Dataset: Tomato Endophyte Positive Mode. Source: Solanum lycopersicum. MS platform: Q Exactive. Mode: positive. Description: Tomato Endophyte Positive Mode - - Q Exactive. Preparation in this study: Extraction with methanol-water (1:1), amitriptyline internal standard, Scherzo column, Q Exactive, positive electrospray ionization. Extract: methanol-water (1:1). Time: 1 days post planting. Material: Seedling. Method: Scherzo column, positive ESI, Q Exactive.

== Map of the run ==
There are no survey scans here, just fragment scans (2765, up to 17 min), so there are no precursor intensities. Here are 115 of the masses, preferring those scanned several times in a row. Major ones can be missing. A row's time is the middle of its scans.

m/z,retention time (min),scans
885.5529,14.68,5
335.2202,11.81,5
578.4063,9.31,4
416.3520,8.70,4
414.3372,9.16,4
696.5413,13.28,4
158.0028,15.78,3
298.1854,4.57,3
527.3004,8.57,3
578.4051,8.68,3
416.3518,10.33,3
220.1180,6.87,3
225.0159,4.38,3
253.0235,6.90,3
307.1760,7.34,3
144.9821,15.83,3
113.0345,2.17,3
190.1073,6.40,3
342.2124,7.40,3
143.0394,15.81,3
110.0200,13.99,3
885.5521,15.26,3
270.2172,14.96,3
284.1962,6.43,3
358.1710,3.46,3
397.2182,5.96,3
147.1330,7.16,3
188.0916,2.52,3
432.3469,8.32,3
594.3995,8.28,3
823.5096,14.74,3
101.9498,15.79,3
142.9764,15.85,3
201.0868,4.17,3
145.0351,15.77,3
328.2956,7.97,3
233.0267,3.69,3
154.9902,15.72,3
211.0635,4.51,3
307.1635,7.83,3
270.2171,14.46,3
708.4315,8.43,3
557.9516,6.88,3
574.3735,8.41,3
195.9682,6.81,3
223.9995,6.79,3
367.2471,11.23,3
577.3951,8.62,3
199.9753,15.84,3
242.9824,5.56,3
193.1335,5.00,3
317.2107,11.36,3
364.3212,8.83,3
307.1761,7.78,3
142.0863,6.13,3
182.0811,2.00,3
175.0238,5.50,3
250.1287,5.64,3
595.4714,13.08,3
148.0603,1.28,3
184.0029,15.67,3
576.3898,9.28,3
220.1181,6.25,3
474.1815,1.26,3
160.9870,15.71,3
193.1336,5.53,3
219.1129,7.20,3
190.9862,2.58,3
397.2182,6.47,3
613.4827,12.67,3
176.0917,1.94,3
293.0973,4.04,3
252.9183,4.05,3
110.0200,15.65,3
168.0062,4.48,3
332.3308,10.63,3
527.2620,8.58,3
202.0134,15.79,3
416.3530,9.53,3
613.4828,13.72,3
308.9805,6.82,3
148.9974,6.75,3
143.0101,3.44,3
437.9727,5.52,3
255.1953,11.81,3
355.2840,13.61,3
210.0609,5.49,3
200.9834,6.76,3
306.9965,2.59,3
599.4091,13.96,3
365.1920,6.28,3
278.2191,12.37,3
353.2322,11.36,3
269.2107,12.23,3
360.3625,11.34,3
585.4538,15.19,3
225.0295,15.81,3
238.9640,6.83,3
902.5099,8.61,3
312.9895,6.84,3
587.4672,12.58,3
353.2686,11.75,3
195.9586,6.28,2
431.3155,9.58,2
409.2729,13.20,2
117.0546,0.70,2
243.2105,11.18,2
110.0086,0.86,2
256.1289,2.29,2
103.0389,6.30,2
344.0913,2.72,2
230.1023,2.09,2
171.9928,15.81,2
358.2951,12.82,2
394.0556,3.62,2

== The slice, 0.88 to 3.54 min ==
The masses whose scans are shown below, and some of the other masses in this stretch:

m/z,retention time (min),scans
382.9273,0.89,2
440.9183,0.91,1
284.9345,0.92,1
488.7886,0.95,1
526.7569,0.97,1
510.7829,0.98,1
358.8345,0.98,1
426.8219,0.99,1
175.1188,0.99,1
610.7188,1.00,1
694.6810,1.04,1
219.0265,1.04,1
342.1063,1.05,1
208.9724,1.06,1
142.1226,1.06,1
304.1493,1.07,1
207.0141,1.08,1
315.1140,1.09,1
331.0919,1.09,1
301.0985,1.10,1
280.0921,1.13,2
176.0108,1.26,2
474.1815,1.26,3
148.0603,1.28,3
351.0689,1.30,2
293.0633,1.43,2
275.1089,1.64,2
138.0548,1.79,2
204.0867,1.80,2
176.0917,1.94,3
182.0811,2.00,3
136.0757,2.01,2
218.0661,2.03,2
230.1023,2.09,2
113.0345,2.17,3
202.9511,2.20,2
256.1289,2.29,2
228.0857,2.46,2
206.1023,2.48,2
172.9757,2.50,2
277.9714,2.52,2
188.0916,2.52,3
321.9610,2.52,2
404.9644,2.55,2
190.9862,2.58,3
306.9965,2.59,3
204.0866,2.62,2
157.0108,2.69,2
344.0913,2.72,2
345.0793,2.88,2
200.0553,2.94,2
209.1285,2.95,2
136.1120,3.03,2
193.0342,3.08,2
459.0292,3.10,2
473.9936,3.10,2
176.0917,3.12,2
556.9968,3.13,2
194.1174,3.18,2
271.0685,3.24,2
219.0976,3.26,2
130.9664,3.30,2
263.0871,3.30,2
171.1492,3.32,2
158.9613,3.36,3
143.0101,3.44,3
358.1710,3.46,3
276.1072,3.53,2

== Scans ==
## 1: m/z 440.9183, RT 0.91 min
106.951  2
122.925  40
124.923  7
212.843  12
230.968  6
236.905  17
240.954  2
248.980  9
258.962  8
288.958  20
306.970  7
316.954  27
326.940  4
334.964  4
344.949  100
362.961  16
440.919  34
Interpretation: Likely inorganic or metal-containing ion.

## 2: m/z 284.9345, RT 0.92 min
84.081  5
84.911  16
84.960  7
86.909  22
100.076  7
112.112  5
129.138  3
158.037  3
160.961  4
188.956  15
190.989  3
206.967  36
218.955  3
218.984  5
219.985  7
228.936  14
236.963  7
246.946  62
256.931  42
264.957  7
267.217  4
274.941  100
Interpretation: Likely inorganic or metal-containing ion.

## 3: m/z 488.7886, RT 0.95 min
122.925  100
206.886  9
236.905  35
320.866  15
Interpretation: Likely inorganic or metal-containing ion.

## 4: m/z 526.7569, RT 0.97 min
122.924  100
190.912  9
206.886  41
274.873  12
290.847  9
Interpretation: Likely inorganic or metal-containing ion.

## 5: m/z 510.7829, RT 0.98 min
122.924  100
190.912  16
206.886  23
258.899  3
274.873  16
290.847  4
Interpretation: Likely inorganic or metal-containing ion.

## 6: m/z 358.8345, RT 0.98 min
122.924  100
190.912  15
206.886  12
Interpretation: Likely inorganic or metal-containing ion.

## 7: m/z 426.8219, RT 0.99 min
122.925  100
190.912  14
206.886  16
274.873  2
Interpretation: Likely inorganic or metal-containing ion.

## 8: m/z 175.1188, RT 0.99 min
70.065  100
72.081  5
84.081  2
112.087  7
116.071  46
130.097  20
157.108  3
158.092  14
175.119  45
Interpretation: Likely Arginine, NC(N)=NCCCC(N)C(=O)O (C6H14N4O2, [M+H]+).
Assigned peaks:
70.065: C4H8N+ (C2H7N3O2 lost)
72.081: C4H10N+ (C2H5N3O2 lost)
112.087: C5H10N3+ (CH5NO2 lost)
116.071: C5H10NO2+ from *CCCC(N)C(=O)O
130.097: C5H12N3O+ (CH3NO lost)
158.092: C6H12N3O2+ (NH3 lost)
175.119: C6H15N4O2+ precursor
Structure candidates for C6H14N4O2 [M+H]+, most likely first:
Arginine, NC(N)=NCCCC(N)C(=O)O 0.84
other 0.16

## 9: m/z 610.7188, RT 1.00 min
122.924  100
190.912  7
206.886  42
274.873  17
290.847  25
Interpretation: Likely inorganic or metal-containing ion.

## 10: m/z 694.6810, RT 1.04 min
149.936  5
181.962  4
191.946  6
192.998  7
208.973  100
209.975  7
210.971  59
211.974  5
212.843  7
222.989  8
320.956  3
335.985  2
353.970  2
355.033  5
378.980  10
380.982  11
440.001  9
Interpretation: Likely inorganic or metal-containing ion.

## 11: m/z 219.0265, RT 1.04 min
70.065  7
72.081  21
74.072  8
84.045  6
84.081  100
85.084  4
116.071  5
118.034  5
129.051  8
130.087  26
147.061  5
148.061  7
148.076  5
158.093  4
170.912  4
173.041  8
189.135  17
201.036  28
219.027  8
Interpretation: By mass alone: 84.045 C4H6NO+, 70.065 C4H8N+. No formula scored well. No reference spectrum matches.

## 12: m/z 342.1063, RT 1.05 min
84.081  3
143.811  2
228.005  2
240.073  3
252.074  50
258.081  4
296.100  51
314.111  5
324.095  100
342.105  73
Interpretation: [M+K]+ of C12H21N3O6; best candidate, uncertain: Nicotianamine, NC(CCNC(CCN1CCC1C(=O)O)C(=O)O)C(=O)O. Another ion of the same compound would help confirm this.
Assigned peaks:
252.074: C9H15KN3O3+ (C3H6O3 lost)
296.100: C11H19KN3O4+ (CH2O2 lost)
314.111: C11H21KN3O5+ (CO lost)
324.095: C12H19KN3O5+ (H2O lost)
342.105: C12H21KN3O6+ precursor

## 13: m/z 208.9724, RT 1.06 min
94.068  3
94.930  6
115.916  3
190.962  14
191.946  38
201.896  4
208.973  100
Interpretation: Likely inorganic or metal-containing ion.

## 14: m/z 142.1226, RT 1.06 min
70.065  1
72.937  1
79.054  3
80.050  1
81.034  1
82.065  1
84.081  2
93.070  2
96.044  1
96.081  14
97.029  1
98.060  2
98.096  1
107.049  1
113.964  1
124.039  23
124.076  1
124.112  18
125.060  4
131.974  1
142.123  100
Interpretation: Ion C8H16NO+, likely [M+H]+ of C8H15NO; structure open.
Assigned peaks:
79.054: C6H7+
82.065: C5H8N+ (C3H8O lost)
84.081: C5H10N+ (C3H6O lost)
93.070: C7H9+
96.081: C6H10N+ (C2H6O lost)
98.060: C5H8NO+ (C3H8 lost)
124.112: C8H14N+ (H2O lost)
142.123: C8H16NO+ precursor
Structure candidates for C8H15NO [M+H]+, most likely first:
Tropine, CN1C2CCC1CC(O)C2 0.21
8-methyl-8-azabicyclo[3.2.1]octan-6-ol, CN1C2CCCC1C(O)C2 0.03
other 0.76

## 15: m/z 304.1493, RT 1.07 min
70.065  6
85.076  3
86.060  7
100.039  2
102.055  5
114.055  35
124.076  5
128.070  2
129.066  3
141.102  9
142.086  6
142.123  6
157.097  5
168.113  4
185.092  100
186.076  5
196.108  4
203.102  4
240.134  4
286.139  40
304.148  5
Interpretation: Appears at about the same time as scan 12, and the two masses fit one molecule, C12H21N3O6, as [M+K]+ there and [M+H]+ here. Likely Nicotianamine, NC(CCNC(CCN1CCC1C(=O)O)C(=O)O)C(=O)O (C12H21N3O6, [M+H]+).
Assigned peaks:
70.065: C4H8N+
86.060: C4H8NO+
102.055: C4H8NO2+
114.055: C5H8NO2+ from *CN1CCC1C(=O)O
124.076: C7H10NO+ (C5H12N2O5 lost)
141.102: C7H13N2O+ (C5H9NO5 lost)
142.086: C7H12NO2+ (C5H10N2O4 lost)
142.123: C8H16NO+ (C4H6N2O5 lost)
157.097: C7H13N2O2+ (C5H9NO4 lost)
185.092: C8H13N2O3+ (C4H9NO3 lost)
186.076: C8H12NO4+ from *C(CCN1CCC1C(=O)O)C(=O)O
286.139: C12H20N3O5+ (H2O lost)
304.148: C12H22N3O6+ precursor
Structure candidates for C12H21N3O6 [M+H]+, most likely first:
Nicotianamine, NC(CCNC(CCN1CCC1C(=O)O)C(=O)O)C(=O)O 0.75
other 0.25

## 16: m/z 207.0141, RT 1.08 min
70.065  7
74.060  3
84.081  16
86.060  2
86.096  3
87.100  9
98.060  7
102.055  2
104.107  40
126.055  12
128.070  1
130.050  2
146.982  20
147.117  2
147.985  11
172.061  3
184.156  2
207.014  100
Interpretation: Tentative composition C5H9KN2NaO3+. Another ion of the same compound would help confirm this.

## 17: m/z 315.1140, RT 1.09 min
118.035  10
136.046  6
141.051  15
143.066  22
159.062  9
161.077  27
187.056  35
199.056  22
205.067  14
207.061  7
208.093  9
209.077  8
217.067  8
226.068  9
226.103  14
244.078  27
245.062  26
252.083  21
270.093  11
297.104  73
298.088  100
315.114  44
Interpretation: Mass differences fit NH3 to 298.088, H2O to 297.104, CH3NO to 270.093. No formula scored well. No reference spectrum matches.

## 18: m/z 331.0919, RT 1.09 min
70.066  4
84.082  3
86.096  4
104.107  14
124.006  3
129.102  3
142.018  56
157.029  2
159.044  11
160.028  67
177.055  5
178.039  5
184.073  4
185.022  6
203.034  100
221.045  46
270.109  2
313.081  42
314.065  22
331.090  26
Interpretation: Probably not a sample metabolite as such: calcium adduct ion, CaC10H19N4O6+.

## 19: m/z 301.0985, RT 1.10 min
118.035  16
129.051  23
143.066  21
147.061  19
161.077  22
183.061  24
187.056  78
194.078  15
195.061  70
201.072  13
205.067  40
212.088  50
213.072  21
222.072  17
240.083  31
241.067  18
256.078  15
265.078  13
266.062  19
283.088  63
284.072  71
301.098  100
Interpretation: Mass differences fit NH3 to 284.072, H2O to 283.088, H2O + NH3 to 266.062, CH3NO to 256.078. No formula scored well. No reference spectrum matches.

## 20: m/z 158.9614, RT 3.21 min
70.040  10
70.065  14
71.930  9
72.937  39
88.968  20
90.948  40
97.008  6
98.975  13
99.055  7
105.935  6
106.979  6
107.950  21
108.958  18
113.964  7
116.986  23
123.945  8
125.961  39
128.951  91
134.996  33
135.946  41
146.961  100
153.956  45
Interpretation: Likely salt cluster ion.

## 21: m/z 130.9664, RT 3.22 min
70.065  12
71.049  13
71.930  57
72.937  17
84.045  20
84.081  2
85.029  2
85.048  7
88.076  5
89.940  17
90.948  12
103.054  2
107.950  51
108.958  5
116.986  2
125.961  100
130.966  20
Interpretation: Likely inorganic or metal-containing ion.

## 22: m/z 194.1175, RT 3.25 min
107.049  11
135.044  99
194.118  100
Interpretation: [M]+ of C11H16NO2; a weak lead is (4-carboxyphenyl)methyl-trimethylazanium, C[N+](C)(C)Cc1ccc(C(=O)O)cc1 or something close to it.
Assigned peaks:
107.049: C7H7O+ (C4H9NO lost)
135.044: C8H7O2+ (C3H9N lost)
194.118: C11H16NO2+ precursor
Structure candidates for C11H16NO2 [M]+, most likely first:
(4-carboxyphenyl)methyl-trimethylazanium, C[N+](C)(C)Cc1ccc(C(=O)O)cc1 0.34
(3-carboxyphenyl)methyl-trimethylazanium, C[N+](C)(C)Cc1cccc(C(=O)O)c1 0.06
other 0.60

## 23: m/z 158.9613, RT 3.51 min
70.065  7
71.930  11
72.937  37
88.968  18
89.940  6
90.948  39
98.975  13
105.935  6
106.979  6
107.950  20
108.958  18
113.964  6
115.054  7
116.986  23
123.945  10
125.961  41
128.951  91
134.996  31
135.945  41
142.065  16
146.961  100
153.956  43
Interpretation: Likely salt cluster ion.

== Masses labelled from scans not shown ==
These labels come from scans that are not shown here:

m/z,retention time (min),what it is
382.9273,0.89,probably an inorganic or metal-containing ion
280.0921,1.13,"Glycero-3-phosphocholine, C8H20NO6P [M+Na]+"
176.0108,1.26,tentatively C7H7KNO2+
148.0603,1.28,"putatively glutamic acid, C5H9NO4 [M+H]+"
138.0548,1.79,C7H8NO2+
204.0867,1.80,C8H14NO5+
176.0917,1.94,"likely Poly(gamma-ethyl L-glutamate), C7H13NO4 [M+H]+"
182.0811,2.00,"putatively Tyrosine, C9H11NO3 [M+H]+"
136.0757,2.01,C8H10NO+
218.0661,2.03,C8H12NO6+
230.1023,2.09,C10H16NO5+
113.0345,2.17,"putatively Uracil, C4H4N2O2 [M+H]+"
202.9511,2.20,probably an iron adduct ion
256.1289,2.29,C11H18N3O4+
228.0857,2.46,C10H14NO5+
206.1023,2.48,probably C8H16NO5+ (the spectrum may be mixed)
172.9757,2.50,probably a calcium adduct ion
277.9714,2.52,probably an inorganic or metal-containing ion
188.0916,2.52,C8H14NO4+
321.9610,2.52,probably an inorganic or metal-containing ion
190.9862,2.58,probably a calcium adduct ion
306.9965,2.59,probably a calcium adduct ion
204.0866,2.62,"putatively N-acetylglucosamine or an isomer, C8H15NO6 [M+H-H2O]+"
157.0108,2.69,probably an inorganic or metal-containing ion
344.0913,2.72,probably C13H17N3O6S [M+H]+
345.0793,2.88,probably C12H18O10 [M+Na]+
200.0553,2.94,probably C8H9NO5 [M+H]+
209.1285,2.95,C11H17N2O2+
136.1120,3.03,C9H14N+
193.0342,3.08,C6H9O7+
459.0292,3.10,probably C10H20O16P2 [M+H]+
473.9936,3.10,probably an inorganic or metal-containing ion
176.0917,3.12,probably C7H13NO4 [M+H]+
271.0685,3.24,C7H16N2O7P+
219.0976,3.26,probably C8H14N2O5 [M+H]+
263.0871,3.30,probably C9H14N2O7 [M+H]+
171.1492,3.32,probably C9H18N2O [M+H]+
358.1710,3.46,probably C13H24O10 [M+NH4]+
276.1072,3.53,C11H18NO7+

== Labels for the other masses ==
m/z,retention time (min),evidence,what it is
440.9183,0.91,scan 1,probably an inorganic or metal-containing ion
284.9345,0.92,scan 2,probably an inorganic or metal-containing ion
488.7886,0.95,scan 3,probably an inorganic or metal-containing ion
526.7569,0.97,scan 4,probably an inorganic or metal-containing ion
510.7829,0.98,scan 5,probably an inorganic or metal-containing ion
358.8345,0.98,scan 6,probably an inorganic or metal-containing ion
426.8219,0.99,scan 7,probably an inorganic or metal-containing ion
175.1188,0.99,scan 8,"likely Arginine, C6H14N4O2 [M+H]+"
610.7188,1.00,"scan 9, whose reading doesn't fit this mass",no label
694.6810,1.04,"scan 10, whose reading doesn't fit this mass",no label
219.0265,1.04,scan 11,no label
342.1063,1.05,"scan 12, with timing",probably [M+K]+ of the molecule that gives 304.1493 (likely Nicotianamine)
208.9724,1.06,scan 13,probably an inorganic or metal-containing ion
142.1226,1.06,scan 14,probably C8H15NO [M+H]+
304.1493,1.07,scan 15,"likely Nicotianamine, C12H21N3O6 [M+H]+"
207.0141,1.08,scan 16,tentatively C5H9KN2NaO3+
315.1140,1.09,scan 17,no label
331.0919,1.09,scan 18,probably a calcium adduct ion
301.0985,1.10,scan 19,no label
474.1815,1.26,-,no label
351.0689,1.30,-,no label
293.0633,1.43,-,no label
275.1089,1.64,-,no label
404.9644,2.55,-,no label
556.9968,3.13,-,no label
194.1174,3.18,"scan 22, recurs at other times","tentatively (4-carboxyphenyl)methyl-trimethylazanium or an isomer, C11H16NO2 [M]+, usually a lab contaminant (perhaps background, or a peak's tail)"
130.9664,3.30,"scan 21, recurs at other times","probably an inorganic or metal-containing ion (perhaps background, or a peak's tail)"
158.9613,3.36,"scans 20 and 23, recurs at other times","probably a salt cluster ion (perhaps background, or a peak's tail)"
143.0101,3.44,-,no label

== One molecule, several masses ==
- At 1.07 min, 2 masses probably come from one molecule, likely Nicotianamine (C12H21N3O6): 304.1493 [M+H]+ and 342.1063 [M+K]+.